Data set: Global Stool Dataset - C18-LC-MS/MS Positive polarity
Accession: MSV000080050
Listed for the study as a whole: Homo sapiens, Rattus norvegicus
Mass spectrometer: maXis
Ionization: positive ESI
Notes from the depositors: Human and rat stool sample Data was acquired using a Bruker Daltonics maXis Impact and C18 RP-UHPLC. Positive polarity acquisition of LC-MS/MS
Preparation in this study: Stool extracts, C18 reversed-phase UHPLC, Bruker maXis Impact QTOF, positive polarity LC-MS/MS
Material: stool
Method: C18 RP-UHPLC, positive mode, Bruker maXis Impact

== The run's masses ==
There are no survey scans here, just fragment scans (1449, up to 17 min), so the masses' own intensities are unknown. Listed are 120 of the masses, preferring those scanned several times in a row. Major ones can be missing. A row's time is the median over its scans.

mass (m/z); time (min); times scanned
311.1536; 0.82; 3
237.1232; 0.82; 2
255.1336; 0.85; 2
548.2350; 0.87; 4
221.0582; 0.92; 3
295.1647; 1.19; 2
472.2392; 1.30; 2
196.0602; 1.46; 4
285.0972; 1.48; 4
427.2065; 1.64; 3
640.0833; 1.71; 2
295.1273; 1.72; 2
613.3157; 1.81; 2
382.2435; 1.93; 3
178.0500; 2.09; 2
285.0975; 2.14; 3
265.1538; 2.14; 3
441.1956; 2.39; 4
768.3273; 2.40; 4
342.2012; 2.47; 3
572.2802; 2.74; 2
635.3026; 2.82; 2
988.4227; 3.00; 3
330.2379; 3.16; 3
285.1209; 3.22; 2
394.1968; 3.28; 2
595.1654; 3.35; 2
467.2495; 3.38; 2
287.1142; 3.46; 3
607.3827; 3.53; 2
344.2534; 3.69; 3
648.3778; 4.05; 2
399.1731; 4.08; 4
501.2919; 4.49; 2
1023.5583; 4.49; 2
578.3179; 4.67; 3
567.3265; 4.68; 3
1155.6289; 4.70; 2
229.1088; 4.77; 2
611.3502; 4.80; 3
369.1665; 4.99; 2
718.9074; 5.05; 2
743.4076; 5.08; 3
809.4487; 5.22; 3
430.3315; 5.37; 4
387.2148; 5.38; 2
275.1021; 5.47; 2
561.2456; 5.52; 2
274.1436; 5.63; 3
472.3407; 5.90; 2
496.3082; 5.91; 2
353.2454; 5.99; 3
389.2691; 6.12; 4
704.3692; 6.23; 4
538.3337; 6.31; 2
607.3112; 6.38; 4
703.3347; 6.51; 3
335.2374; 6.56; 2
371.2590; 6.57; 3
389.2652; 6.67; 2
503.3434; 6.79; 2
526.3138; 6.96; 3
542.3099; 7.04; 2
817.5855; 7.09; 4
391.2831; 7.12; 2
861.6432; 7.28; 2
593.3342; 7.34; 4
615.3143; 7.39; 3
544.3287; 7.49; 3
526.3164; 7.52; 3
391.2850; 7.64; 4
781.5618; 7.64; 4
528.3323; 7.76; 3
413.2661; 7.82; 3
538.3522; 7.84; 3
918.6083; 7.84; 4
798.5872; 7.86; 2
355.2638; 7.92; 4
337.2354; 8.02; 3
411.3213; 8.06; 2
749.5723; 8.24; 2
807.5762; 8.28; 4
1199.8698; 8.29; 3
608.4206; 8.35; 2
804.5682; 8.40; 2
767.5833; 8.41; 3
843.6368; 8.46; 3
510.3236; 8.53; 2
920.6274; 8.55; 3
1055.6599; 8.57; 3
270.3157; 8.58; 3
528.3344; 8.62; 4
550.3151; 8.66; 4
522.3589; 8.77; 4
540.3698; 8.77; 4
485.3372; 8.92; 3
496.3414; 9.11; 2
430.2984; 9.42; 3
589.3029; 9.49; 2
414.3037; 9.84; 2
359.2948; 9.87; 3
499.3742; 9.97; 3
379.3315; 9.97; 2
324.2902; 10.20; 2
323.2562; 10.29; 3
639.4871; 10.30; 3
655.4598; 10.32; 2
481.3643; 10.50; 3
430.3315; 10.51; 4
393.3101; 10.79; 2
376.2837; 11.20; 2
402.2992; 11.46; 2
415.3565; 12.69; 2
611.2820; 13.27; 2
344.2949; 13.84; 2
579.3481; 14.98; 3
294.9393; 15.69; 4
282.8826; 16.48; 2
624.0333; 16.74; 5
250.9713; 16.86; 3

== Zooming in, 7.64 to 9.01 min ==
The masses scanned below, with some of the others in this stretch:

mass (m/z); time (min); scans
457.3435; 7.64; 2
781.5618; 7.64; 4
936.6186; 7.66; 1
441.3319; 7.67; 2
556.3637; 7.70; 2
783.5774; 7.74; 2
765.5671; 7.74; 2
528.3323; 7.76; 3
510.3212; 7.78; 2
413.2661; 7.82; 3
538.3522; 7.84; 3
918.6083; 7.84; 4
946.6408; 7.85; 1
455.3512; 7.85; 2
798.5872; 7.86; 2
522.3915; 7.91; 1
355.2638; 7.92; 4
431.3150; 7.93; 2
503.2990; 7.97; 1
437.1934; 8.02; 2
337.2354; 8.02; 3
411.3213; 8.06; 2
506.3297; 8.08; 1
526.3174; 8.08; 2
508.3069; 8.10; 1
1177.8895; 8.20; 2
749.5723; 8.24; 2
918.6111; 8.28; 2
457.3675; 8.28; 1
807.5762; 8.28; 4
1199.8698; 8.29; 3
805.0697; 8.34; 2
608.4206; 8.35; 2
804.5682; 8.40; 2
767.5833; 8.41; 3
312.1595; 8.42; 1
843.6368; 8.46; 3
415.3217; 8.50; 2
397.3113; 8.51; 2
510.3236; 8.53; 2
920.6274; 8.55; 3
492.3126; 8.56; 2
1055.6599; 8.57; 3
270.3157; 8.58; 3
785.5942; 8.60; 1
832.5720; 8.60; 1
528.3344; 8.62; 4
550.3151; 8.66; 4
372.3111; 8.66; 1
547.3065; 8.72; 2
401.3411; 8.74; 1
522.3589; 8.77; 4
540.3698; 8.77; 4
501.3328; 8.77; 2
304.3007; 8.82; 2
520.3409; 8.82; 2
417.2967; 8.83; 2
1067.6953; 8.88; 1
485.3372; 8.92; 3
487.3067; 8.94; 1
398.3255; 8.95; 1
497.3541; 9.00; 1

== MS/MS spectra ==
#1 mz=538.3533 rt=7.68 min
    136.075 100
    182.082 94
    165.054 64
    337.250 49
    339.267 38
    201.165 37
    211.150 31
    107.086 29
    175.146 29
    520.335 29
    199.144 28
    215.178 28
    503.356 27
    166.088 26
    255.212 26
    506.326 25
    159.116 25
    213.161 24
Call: Ion formula C33H48NO5+; adduct and structure open. (p = 0.99).
Peak formulas, by exact mass: 506.326 C32H44NO4+ (CH4O lost); 339.267 C24H35O+; 337.250 C24H33O+; 255.212 C19H27+; 215.178 C16H23+; 175.146 C13H19+; 165.054 C9H9O3+; 159.116 C12H15+; 136.075 C8H10NO+; 107.086 C8H11+

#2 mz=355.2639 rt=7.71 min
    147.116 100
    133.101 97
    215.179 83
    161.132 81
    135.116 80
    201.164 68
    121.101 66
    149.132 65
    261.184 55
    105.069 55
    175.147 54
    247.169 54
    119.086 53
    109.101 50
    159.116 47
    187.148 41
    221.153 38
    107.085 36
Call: Ion formula C24H35O2+; adduct and structure open. Possibly formed in the source. (p = 1.00).
Peak formulas, by exact mass: 261.184 C17H25O2+ (C7H10 lost); 247.169 C16H23O2+; 221.153 C14H21O2+; 215.179 C16H23+; 201.164 C15H21+; 187.148 C14H19+; 175.147 C13H19+; 161.132 C12H17+; 159.116 C12H15+; 149.132 C11H17+; 147.116 C11H15+; 135.116 C10H15+; 133.101 C10H13+; 121.101 C9H13+; 119.086 C9H11+; 109.101 C8H13+; 107.085 C8H11+; 105.069 C8H9+

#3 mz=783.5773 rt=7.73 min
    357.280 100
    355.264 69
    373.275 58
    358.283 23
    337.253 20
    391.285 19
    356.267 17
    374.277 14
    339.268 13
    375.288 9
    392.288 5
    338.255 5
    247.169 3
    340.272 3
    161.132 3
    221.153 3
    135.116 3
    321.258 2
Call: Tentatively CC(CCC(=O)O)C1CCC2C3C(O)CC4CC(OC(=O)CCC(C)C5CCC6C7C(O)CC8CC(O)CCC8(C)C7CC(O)C56C)CCC4(C)C3CCC12C or a related isomer (C48H78O8, [M+H]+). (p = 0.52).
Peak formulas, by exact mass: 391.285 C24H39O4+; 375.288 C24H39O3+; 373.275 C24H37O3+; 357.280 C24H37O2+; 355.264 C24H35O2+; 339.268 C24H35O+; 337.253 C24H33O+
Chance of each structure for C48H78O8 [M+H]+: 26% CC(CCC(=O)O)C1CCC2C3C(O)CC4CC(OC(=O)CCC(C)C5CCC6C7C(O)CC8CC(O)CCC8(C)C7CC(O)C56C)CCC4(C)C3CCC12C; 10% CC(CCC(=O)OC1CCC2(C)C(C1)CC(O)C1C2CC(O)C2(C)C(C(C)CCC(=O)O)CCC12)C1CCC2C3CCC4CC(O)CCC4(C)C3CC(O)C12C; 7% CC(CCC(=O)OC1CCC2(C)C(C1)CC(O)C1C2CC(O)C2(C)C(C(C)CCC(=O)O)CCC12)C1CCC2C3C(O)CC4CC(O)CCC4(C)C3CCC12C; 57% other

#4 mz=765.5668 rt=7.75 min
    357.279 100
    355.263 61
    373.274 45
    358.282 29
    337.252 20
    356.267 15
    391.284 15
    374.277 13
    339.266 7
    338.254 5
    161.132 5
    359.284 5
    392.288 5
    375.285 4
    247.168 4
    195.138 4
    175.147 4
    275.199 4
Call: Appears at about the same time as scan 3, and together they fit one molecule, C48H78O8, as [M+H]+ there and [M+H-H2O]+ here. So this ion is probably C48H77O7+.
Peak formulas, by exact mass: 391.284 C24H39O4+; 375.285 C24H39O3+; 373.274 C24H37O3+; 357.279 C24H37O2+; 355.263 C24H35O2+; 339.266 C24H35O+; 337.252 C24H33O+; 247.168 C16H23O2+; 195.138 C12H19O2+; 161.132 C12H17+

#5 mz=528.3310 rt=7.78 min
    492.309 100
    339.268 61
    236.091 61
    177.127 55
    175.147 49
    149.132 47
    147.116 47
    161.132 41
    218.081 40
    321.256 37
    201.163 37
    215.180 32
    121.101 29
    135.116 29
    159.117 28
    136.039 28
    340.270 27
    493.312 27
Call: Ion formula C31H46NO6+; adduct and structure open. (p = 0.94). Class: Steroids and steroid derivatives.
Peak formulas, by exact mass: 492.309 C31H42NO4+ (2 H2O lost); 339.268 C24H35O+; 321.256 C24H33+; 236.091 C12H14NO4+; 218.081 C12H12NO3+; 215.180 C16H23+; 201.163 C15H21+; 177.127 C12H17O+; 175.147 C13H19+; 161.132 C12H17+; 159.117 C12H15+; 149.132 C11H17+; 147.116 C11H15+; 136.039 C7H6NO2+; 135.116 C10H15+; 121.101 C9H13+

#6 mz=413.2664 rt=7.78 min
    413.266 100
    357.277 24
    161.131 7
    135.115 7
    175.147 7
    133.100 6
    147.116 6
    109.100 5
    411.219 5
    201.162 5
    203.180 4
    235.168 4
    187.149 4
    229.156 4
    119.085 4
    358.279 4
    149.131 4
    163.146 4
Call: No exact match. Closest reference: Hyodeoxycholic acid, CC(CCC(=O)O)C1CCC2C3CC(O)C4CC(O)CCC4(C)C3CCC12C ([M+Na]+ 415.2819), shifted by -2.0157 (-H2). Formula C24H38O4, [M+Na]+. The scaffold is a hypothesis.
Peak formulas, by exact mass: 413.266 C24H38NaO4+ (precursor); 203.180 C15H23+; 187.149 C14H19+; 175.147 C13H19+; 161.131 C12H17+; 149.131 C11H17+; 147.116 C11H15+; 119.085 C9H11+; 109.100 C8H13+

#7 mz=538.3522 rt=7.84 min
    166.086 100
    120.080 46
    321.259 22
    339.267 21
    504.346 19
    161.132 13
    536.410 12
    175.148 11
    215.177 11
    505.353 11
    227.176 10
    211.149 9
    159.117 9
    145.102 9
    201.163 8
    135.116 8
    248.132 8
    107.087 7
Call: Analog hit: Phenylalanine conjugated chenodeoxycholic acid | CC(CCC(=O)NC(Cc1ccccc1)C(=O)O)C1CCC2C3C(O)CC4CC(O)CCC4(C)C3CCC12C | [M+H]+ | delta -2.0157 | -H2. Formula C33H47NO5, [M+H]+. Most simply two fewer hydrogens (one more ring or double bond), position undetermined. The scaffold is a hypothesis.
Peak formulas, by exact mass: 339.267 C24H35O+; 321.259 C24H33+; 215.177 C16H23+; 201.163 C15H21+; 175.148 C13H19+; 166.086 C9H12NO2+; 161.132 C12H17+; 159.117 C12H15+; 145.102 C11H13+; 135.116 C10H15+; 120.080 C8H10N+

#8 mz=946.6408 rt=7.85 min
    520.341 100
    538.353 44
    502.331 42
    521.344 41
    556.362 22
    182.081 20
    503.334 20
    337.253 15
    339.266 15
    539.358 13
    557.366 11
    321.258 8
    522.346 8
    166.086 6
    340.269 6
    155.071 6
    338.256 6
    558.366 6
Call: Likely formula C57H87NO10 ([M+H]+, ion C57H88NO10+). (p = 0.89).
Peak formulas, by exact mass: 556.362 C33H50NO6+; 339.266 C24H35O+; 337.253 C24H33O+; 321.258 C24H33+; 182.081 C9H12NO3+; 166.086 C9H12NO2+; 155.071 C8H11O3+
Chance of each structure for C57H87NO10 [M+H]+: 20% CC(CCC(=O)OC1CCC2(C)C(C1)CC(O)C1C2CC(O)C2(C)C(C(C)CCC(=O)NC(Cc3ccccc3)C(=O)O)CCC12)C1CCC2C3C(O)CC4CC(O)CCC4(C)C3CC(O)C12C (in silico); 80% other

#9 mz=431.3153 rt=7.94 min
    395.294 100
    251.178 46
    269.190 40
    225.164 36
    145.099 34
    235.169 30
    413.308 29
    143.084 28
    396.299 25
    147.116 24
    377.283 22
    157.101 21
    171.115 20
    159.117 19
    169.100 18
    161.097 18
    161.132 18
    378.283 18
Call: Ion formula C27H43O4+; adduct and structure open. (p = 1.00).
Peak formulas, by exact mass: 395.294 C27H39O2+ (2 H2O lost); 377.283 C27H37O+ (3 H2O lost); 269.190 C19H25O+; 235.169 C15H23O2+; 225.164 C17H21+; 171.115 C13H15+; 169.100 C13H13+; 161.132 C12H17+; 161.097 C11H13O+; 159.117 C12H15+; 157.101 C12H13+; 147.116 C11H15+; 145.099 C11H13+; 143.084 C11H11+

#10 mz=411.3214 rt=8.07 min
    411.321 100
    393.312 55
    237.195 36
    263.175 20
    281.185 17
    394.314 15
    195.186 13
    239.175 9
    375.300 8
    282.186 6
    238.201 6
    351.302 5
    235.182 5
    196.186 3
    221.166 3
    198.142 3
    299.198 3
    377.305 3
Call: Likely formula C23H42N2O4 ([M+H]+, ion C23H43N2O4+). (p = 0.76).
Peak formulas, by exact mass: 411.321 C23H43N2O4+ (precursor); 393.312 C23H41N2O3+ (H2O lost); 375.300 C23H39N2O2+ (2 H2O lost); 351.302 C21H39N2O2+ (C2H4O2 lost); 299.198 C15H27N2O4+; 281.185 C15H25N2O3+; 239.175 C13H23N2O2+; 237.195 C14H25N2O+; 235.182 C14H23N2O+; 195.186 C12H23N2+

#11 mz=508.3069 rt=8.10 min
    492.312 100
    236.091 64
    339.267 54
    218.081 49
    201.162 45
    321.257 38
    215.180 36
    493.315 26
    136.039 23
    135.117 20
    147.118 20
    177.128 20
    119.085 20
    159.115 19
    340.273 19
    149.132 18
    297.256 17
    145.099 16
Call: Precursor ion composition C28H46NO5S+; no structure assigned.
Peak formulas, by exact mass: 297.256 C22H33+; 236.091 C12H14NO4+; 218.081 C12H12NO3+; 201.162 C15H21+; 177.128 C12H17O+; 159.115 C12H15+; 149.132 C11H17+; 147.118 C11H15+; 145.099 C11H13+; 136.039 C7H6NO2+; 135.117 C10H15+; 119.085 C9H11+

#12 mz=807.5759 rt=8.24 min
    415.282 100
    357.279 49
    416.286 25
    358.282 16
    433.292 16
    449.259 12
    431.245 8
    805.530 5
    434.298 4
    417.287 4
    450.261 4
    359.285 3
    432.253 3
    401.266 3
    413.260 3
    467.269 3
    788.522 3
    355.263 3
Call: Ion formula C48H80NaO8+; adduct and structure open. (p = 1.00).
Peak formulas, by exact mass: 431.245 C25H35O6+; 357.279 C24H37O2+

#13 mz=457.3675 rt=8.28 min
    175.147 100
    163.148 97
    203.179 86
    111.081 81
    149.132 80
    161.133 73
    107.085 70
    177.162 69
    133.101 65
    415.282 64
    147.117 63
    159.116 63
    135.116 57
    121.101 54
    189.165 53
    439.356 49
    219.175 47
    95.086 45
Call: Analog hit: Soyaspongenol C | CC1(C)C=CC2(C)CCC3(C)C(=CCC4C5(C)CCC(O)C(C)(CO)C5CCC43C)C2C1 | [M+H]+ | delta +15.9949 | +O. Formula C30H48O3, [M+H]+. The formula is firmer than the structure.
Peak formulas, by exact mass: 439.356 C30H47O2+ (H2O lost); 219.175 C15H23O+; 203.179 C15H23+; 177.162 C13H21+; 175.147 C13H19+; 163.148 C12H19+; 161.133 C12H17+; 159.116 C12H15+; 149.132 C11H17+; 147.117 C11H15+; 135.116 C10H15+; 133.101 C10H13+; 121.101 C9H13+; 111.081 C7H11O+; 107.085 C8H11+; 95.086 C7H11+

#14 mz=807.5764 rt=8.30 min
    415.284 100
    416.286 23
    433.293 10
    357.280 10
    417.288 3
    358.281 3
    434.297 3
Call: Ion formula C48H80NaO8+; adduct and structure open. (p = 1.00). Class: Steroids and steroid derivatives.
Peak formulas, by exact mass: 357.280 C24H37O2+

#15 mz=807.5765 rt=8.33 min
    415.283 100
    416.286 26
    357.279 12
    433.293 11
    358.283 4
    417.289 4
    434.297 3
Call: Ion formula C48H80NaO8+; adduct and structure open. (p = 1.00).
Peak formulas, by exact mass: 357.279 C24H37O2+

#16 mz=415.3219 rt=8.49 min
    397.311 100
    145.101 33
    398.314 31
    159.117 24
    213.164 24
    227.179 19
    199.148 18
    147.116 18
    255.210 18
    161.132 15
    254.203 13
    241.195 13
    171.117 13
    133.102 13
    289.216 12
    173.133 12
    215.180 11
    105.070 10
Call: Ion formula C27H43O3+; adduct and structure open. (p = 1.00).
Peak formulas, by exact mass: 397.311 C27H41O2+ (H2O lost); 289.216 C19H29O2+; 255.210 C19H27+; 241.195 C18H25+; 227.179 C17H23+; 215.180 C16H23+; 213.164 C16H21+; 199.148 C15H19+; 173.133 C13H17+; 171.117 C13H15+; 161.132 C12H17+; 159.117 C12H15+; 147.116 C11H15+; 145.101 C11H13+; 133.102 C10H13+; 105.070 C8H9+

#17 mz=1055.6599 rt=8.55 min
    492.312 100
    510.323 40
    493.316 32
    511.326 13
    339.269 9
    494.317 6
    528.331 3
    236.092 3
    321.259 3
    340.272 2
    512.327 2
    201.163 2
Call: Ion formula C62H91N2O12+; adduct and structure open. (p = 0.92).
Peak formulas, by exact mass: 339.269 C24H35O+

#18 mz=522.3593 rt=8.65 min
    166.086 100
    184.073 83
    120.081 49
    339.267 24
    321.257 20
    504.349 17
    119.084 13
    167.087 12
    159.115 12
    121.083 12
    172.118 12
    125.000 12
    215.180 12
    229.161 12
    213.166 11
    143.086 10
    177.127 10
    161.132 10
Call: Level 4: C33H48NO4+.
Peak formulas, by exact mass: 504.349 C33H46NO3+ (H2O lost); 339.267 C24H35O+; 321.257 C24H33+; 215.180 C16H23+; 177.127 C12H17O+; 166.086 C9H12NO2+; 161.132 C12H17+; 159.115 C12H15+; 143.086 C11H11+; 120.081 C8H10N+; 119.084 C9H11+

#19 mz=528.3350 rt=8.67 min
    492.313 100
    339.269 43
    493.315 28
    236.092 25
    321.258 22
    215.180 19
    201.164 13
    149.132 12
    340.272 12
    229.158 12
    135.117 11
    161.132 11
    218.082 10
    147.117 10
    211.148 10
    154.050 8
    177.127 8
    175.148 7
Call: Ion formula C31H46NO6+; adduct and structure open. (p = 0.98).
Peak formulas, by exact mass: 492.313 C31H42NO4+ (2 H2O lost); 339.269 C24H35O+; 321.258 C24H33+; 236.092 C12H14NO4+; 229.158 C16H21O+; 218.082 C12H12NO3+; 215.180 C16H23+; 211.148 C16H19+; 201.164 C15H21+; 177.127 C12H17O+; 175.148 C13H19+; 161.132 C12H17+; 154.050 C7H8NO3+; 149.132 C11H17+; 147.117 C11H15+; 135.117 C10H15+

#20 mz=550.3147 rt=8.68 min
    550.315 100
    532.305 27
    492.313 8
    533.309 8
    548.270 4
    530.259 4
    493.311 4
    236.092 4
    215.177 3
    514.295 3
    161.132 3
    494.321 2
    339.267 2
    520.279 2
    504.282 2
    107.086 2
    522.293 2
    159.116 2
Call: Likely formula C31H45NO6 ([M+Na]+, ion C31H45NNaO6+). (p = 0.94).
Peak formulas, by exact mass: 550.315 C31H45NNaO6+ (precursor); 532.305 C31H43NNaO5+ (H2O lost); 492.313 C31H42NO4+; 236.092 C12H14NO4+; 161.132 C12H17+; 159.116 C12H15+; 107.086 C8H11+
Chance of each structure for C31H45NO6 [M+Na]+: 15% CC(CCC(=O)Nc1ccc(O)c(C(=O)O)c1)C1CCC2C3CCC4CC(O)CCC4(C)C3CC(O)C12C (in silico); 5% CC(CCC(=O)Nc1ccc(O)c(C(=O)O)c1)C1CCC2C3C(O)CC4CC(O)CCC4(C)C3CCC12C; 80% other

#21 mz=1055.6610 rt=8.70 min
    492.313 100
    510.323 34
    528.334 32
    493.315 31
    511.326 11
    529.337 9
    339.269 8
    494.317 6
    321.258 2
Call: Ion formula C62H91N2O12+; adduct and structure open. (p = 0.92).
Peak formulas, by exact mass: 339.269 C24H35O+

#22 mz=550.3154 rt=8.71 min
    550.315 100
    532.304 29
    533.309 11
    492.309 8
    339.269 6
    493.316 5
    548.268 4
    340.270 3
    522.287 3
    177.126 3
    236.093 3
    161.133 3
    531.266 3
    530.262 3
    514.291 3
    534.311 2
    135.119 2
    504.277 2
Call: Likely formula C31H45NO6 ([M+Na]+, ion C31H45NNaO6+). (p = 0.94).
Peak formulas, by exact mass: 550.315 C31H45NNaO6+ (precursor); 532.304 C31H43NNaO5+ (H2O lost); 339.269 C24H35O+; 236.093 C12H14NO4+; 161.133 C12H17+
Chance of each structure for C31H45NO6 [M+Na]+: 15% CC(CCC(=O)Nc1ccc(O)c(C(=O)O)c1)C1CCC2C3CCC4CC(O)CCC4(C)C3CC(O)C12C (in silico); 5% CC(CCC(=O)Nc1ccc(O)c(C(=O)O)c1)C1CCC2C3C(O)CC4CC(O)CCC4(C)C3CCC12C; 80% other

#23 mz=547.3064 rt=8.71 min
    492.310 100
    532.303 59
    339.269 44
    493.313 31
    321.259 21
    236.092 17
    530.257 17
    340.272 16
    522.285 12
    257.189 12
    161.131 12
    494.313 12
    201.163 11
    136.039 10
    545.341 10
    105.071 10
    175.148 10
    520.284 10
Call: Not annotated.

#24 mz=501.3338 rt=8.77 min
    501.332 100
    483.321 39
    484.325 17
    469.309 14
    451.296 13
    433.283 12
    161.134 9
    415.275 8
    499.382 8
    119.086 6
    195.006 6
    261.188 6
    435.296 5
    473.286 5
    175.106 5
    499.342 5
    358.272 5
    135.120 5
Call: Best ion formula, uncertain: C29H45N2O5+. A better scan would help confirm this. (p = 0.74).
Peak formulas, by exact mass: 501.332 C29H45N2O5+ (precursor); 483.321 C29H43N2O4+ (H2O lost); 451.296 C28H39N2O3+; 433.283 C28H37N2O2+; 415.275 C28H35N2O+; 358.272 C23H36NO2+; 175.106 C7H15N2O3+; 119.086 C9H11+

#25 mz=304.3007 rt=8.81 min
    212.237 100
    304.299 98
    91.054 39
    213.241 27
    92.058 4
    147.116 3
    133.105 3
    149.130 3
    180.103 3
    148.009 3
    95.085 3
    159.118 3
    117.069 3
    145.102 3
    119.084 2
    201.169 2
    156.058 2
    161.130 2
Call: [M]+ of C21H38N: Benzododecinium, CCCCCCCCCCCC[N+](C)(C)Cc1ccccc1, or an isomer much like it. (p = 0.94).
Peak formulas, by exact mass: 304.299 C21H38N+ (precursor); 212.237 C14H30N+ (C7H8 lost); 91.054 C7H7+

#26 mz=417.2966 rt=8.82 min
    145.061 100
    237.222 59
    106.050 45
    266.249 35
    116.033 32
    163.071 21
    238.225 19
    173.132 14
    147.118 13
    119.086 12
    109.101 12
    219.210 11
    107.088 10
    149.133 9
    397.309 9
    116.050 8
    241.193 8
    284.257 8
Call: Likely formula C21H40N2O6 ([M+H]+, ion C21H41N2O6+). (p = 0.91).
Peak formulas, by exact mass: 284.257 C17H34NO2+; 266.249 C17H32NO+; 241.193 C18H25+; 237.222 C16H29O+; 219.210 C16H27+; 173.132 C13H17+; 163.071 C5H11N2O4+; 149.133 C11H17+; 147.118 C11H15+; 145.061 C5H9N2O3+; 119.086 C9H11+; 116.050 C8H6N+; 116.033 C4H6NO3+; 109.101 C8H13+; 106.050 C3H8NO3+
Chance of each structure for C21H40N2O6 [M+H]+: 13% CCCCCCCCCCCCCC(O)CC(=O)NCC(=O)NC(CO)C(=O)O (in silico); 7% CC(C)CCCCCCCCCCC(O)CC(=O)NCC(=O)NC(CO)C(=O)O (in silico); 80% other

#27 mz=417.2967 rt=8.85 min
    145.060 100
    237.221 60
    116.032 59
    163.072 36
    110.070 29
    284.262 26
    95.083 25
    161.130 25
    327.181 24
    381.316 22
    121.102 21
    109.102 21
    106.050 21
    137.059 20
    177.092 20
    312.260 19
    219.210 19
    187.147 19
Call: Likely formula C21H40N2O6 ([M+H]+, ion C21H41N2O6+). A better scan would help confirm this. (p = 0.81).
Peak formulas, by exact mass: 237.221 C16H29O+; 219.210 C16H27+; 187.147 C14H19+; 163.072 C5H11N2O4+; 145.060 C5H9N2O3+; 137.059 C8H9O2+; 109.102 C8H13+; 106.050 C3H8NO3+
Chance of each structure for C21H40N2O6 [M+H]+: 12% CCCCCCCCCCCCCC(O)CC(=O)NCC(=O)NC(CO)C(=O)O (in silico); 5% CC(C)CCCCCCCCCCC(O)CC(=O)NCC(=O)NC(CO)C(=O)O (in silico); 83% other

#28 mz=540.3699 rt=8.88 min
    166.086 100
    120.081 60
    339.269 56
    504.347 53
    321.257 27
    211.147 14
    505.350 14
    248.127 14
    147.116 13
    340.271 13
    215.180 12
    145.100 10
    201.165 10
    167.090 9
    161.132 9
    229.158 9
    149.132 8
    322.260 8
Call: Level 2: Phe-DCA | C33H49NO5 | [M+H]+ | CC(CCC(=O)NC(Cc1ccccc1)C(=O)O)C1CCC2C3CCC4CC(O)CCC4(C)C3CC(O)C12C Could also be Phe-HDCA (CC(CCC(=O)NC(Cc1ccccc1)C(=O)O)C1CCC2C3CC(O)C4CC(O)CCC4(C)C3CCC12C).
Peak formulas, by exact mass: 504.347 C33H46NO3+ (2 H2O lost); 339.269 C24H35O+; 321.257 C24H33+; 248.127 C14H18NO3+; 229.158 C16H21O+; 215.180 C16H23+; 211.147 C16H19+; 201.165 C15H21+; 166.086 C9H12NO2+; 161.132 C12H17+; 149.132 C11H17+; 147.116 C11H15+; 145.100 C11H13+; 120.081 C8H10N+

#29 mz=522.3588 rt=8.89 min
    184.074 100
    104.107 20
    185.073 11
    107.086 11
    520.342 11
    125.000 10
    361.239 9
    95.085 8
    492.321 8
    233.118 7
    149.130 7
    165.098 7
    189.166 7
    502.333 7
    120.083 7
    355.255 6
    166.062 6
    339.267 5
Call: Elutes with scan 28, and the two masses fit one molecule, C33H49NO5, as [M+H]+ there and [M+H-H2O]+ here. Without that clue: Best ion formula, uncertain: C26H53NO7P+. (p = 0.52).
Peak formulas, by exact mass: 233.118 C14H17O3+; 166.062 C5H13NO3P+; 125.000 C2H6O4P+; 107.086 C8H11+; 104.107 C5H14NO+; 95.085 C7H11+

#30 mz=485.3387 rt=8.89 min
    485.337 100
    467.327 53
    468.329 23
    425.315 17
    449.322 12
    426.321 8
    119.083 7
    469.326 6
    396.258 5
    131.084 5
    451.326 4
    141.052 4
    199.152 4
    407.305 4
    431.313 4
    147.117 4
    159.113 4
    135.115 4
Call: Best ion formula, uncertain: C29H45N2O4+. A better scan would help confirm this. (p = 0.78).
Peak formulas, by exact mass: 485.337 C29H45N2O4+ (precursor); 467.327 C29H43N2O3+ (H2O lost); 431.313 C27H43O4+ (C2H2N2 lost); 425.315 C27H41N2O2+ (C2H4O2 lost); 407.305 C27H39N2O+ (C2H6O3 lost); 159.113 C7H15N2O2+; 147.117 C11H15+; 135.115 C10H15+; 131.084 C10H11+

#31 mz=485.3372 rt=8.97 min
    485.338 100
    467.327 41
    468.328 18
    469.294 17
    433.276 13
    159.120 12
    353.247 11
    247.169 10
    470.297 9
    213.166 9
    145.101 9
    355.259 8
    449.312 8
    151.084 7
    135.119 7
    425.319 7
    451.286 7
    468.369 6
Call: Best ion formula, uncertain: C29H45N2O4+. A better scan would help confirm this.

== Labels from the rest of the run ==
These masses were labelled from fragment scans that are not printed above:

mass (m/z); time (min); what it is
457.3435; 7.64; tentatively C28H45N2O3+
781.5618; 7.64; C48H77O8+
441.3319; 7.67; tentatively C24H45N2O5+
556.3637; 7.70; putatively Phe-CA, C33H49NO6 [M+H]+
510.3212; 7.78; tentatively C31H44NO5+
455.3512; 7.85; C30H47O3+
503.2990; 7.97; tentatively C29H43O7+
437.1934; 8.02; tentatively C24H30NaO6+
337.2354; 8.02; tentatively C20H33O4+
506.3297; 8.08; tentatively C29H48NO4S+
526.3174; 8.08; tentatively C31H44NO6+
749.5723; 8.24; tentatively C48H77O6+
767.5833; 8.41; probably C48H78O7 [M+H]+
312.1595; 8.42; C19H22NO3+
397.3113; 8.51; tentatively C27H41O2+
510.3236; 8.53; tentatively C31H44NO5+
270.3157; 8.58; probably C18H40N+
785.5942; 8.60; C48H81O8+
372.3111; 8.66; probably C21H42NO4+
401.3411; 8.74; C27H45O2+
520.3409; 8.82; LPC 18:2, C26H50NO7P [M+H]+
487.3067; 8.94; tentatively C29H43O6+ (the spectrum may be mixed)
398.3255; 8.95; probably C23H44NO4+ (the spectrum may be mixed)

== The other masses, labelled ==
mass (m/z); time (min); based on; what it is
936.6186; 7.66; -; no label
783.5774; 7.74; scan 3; tentatively CC(CCC(=O)O)C1CCC2C3C(O)CC4CC(OC(=O)CCC(C)C5CCC6C7C(O)CC8CC(O)CCC8(C)C7CC(O)C56C)CCC4(C)C3CCC12C or an isomer, C48H78O8 [M+H]+
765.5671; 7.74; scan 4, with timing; probably [M+H-H2O]+ of the molecule that gives 783.5774 (C48H78O8)
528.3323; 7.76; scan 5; C31H46NO6+
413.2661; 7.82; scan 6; probably C24H38O4 [M+Na]+
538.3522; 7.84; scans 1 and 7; probably C33H47NO5 [M+H]+
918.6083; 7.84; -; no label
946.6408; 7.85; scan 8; probably C57H87NO10 [M+H]+
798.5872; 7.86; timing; probably [2M+NH4]+ of the molecule that gives 413.2661 (C24H38O4)
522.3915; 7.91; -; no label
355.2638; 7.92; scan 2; C24H35O2+
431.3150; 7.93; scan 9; C27H43O4+
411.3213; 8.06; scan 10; probably C23H42N2O4 [M+H]+
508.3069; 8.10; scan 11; C28H46NO5S+
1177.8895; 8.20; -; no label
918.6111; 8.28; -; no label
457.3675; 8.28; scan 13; probably C30H48O3 [M+H]+
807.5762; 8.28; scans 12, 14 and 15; C48H80NaO8+
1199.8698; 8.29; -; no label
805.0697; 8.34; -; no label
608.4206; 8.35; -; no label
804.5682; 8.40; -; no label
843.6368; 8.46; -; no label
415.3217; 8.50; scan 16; C27H43O3+
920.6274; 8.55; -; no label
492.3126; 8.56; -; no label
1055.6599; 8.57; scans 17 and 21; C62H91N2O12+
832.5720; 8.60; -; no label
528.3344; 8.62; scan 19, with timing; probably [M+H]+ of the molecule that gives 550.3151 (C31H45NO6)
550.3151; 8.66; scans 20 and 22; probably C31H45NO6 [M+Na]+
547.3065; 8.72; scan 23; no label
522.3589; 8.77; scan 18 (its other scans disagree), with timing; probably [M+H-H2O]+ of the molecule that gives 540.3698 (putatively Phe-DCA or an isomer)
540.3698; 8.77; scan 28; putatively Phe-DCA or an isomer, C33H49NO5 [M+H]+
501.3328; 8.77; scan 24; tentatively C29H45N2O5+
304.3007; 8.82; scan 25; Benzododecinium or an isomer, C21H38N [M]+, usually a lab contaminant
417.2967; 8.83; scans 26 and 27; probably C21H40N2O6 [M+H]+
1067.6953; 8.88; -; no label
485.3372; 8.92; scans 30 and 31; tentatively C29H45N2O4+
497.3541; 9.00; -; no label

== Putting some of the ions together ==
- At 7.74 min, 2 masses probably come from one molecule, tentatively CC(CCC(=O)O)C1CCC2C3C(O)CC4CC(OC(=O)CCC(C)C5CCC6C7C(O)CC8CC(O)CCC8(C)C7CC(O)C56C)CCC4(C)C3CCC12C or an isomer (C48H78O8): 783.5774 [M+H]+ and 765.5671 [M+H-H2O]+.
- At 7.82 min, 2 masses probably come from one molecule, C24H38O4: 413.2661 [M+Na]+ and 798.5872 [2M+NH4]+.
- At 8.66 min, 2 masses probably come from one molecule, C31H45NO6: 550.3151 [M+Na]+ and 528.3344 [M+H]+.
- At 8.77 min, 2 masses probably come from one molecule, putatively Phe-DCA or an isomer (C33H49NO5): 540.3698 [M+H]+ and 522.3589 [M+H-H2O]+.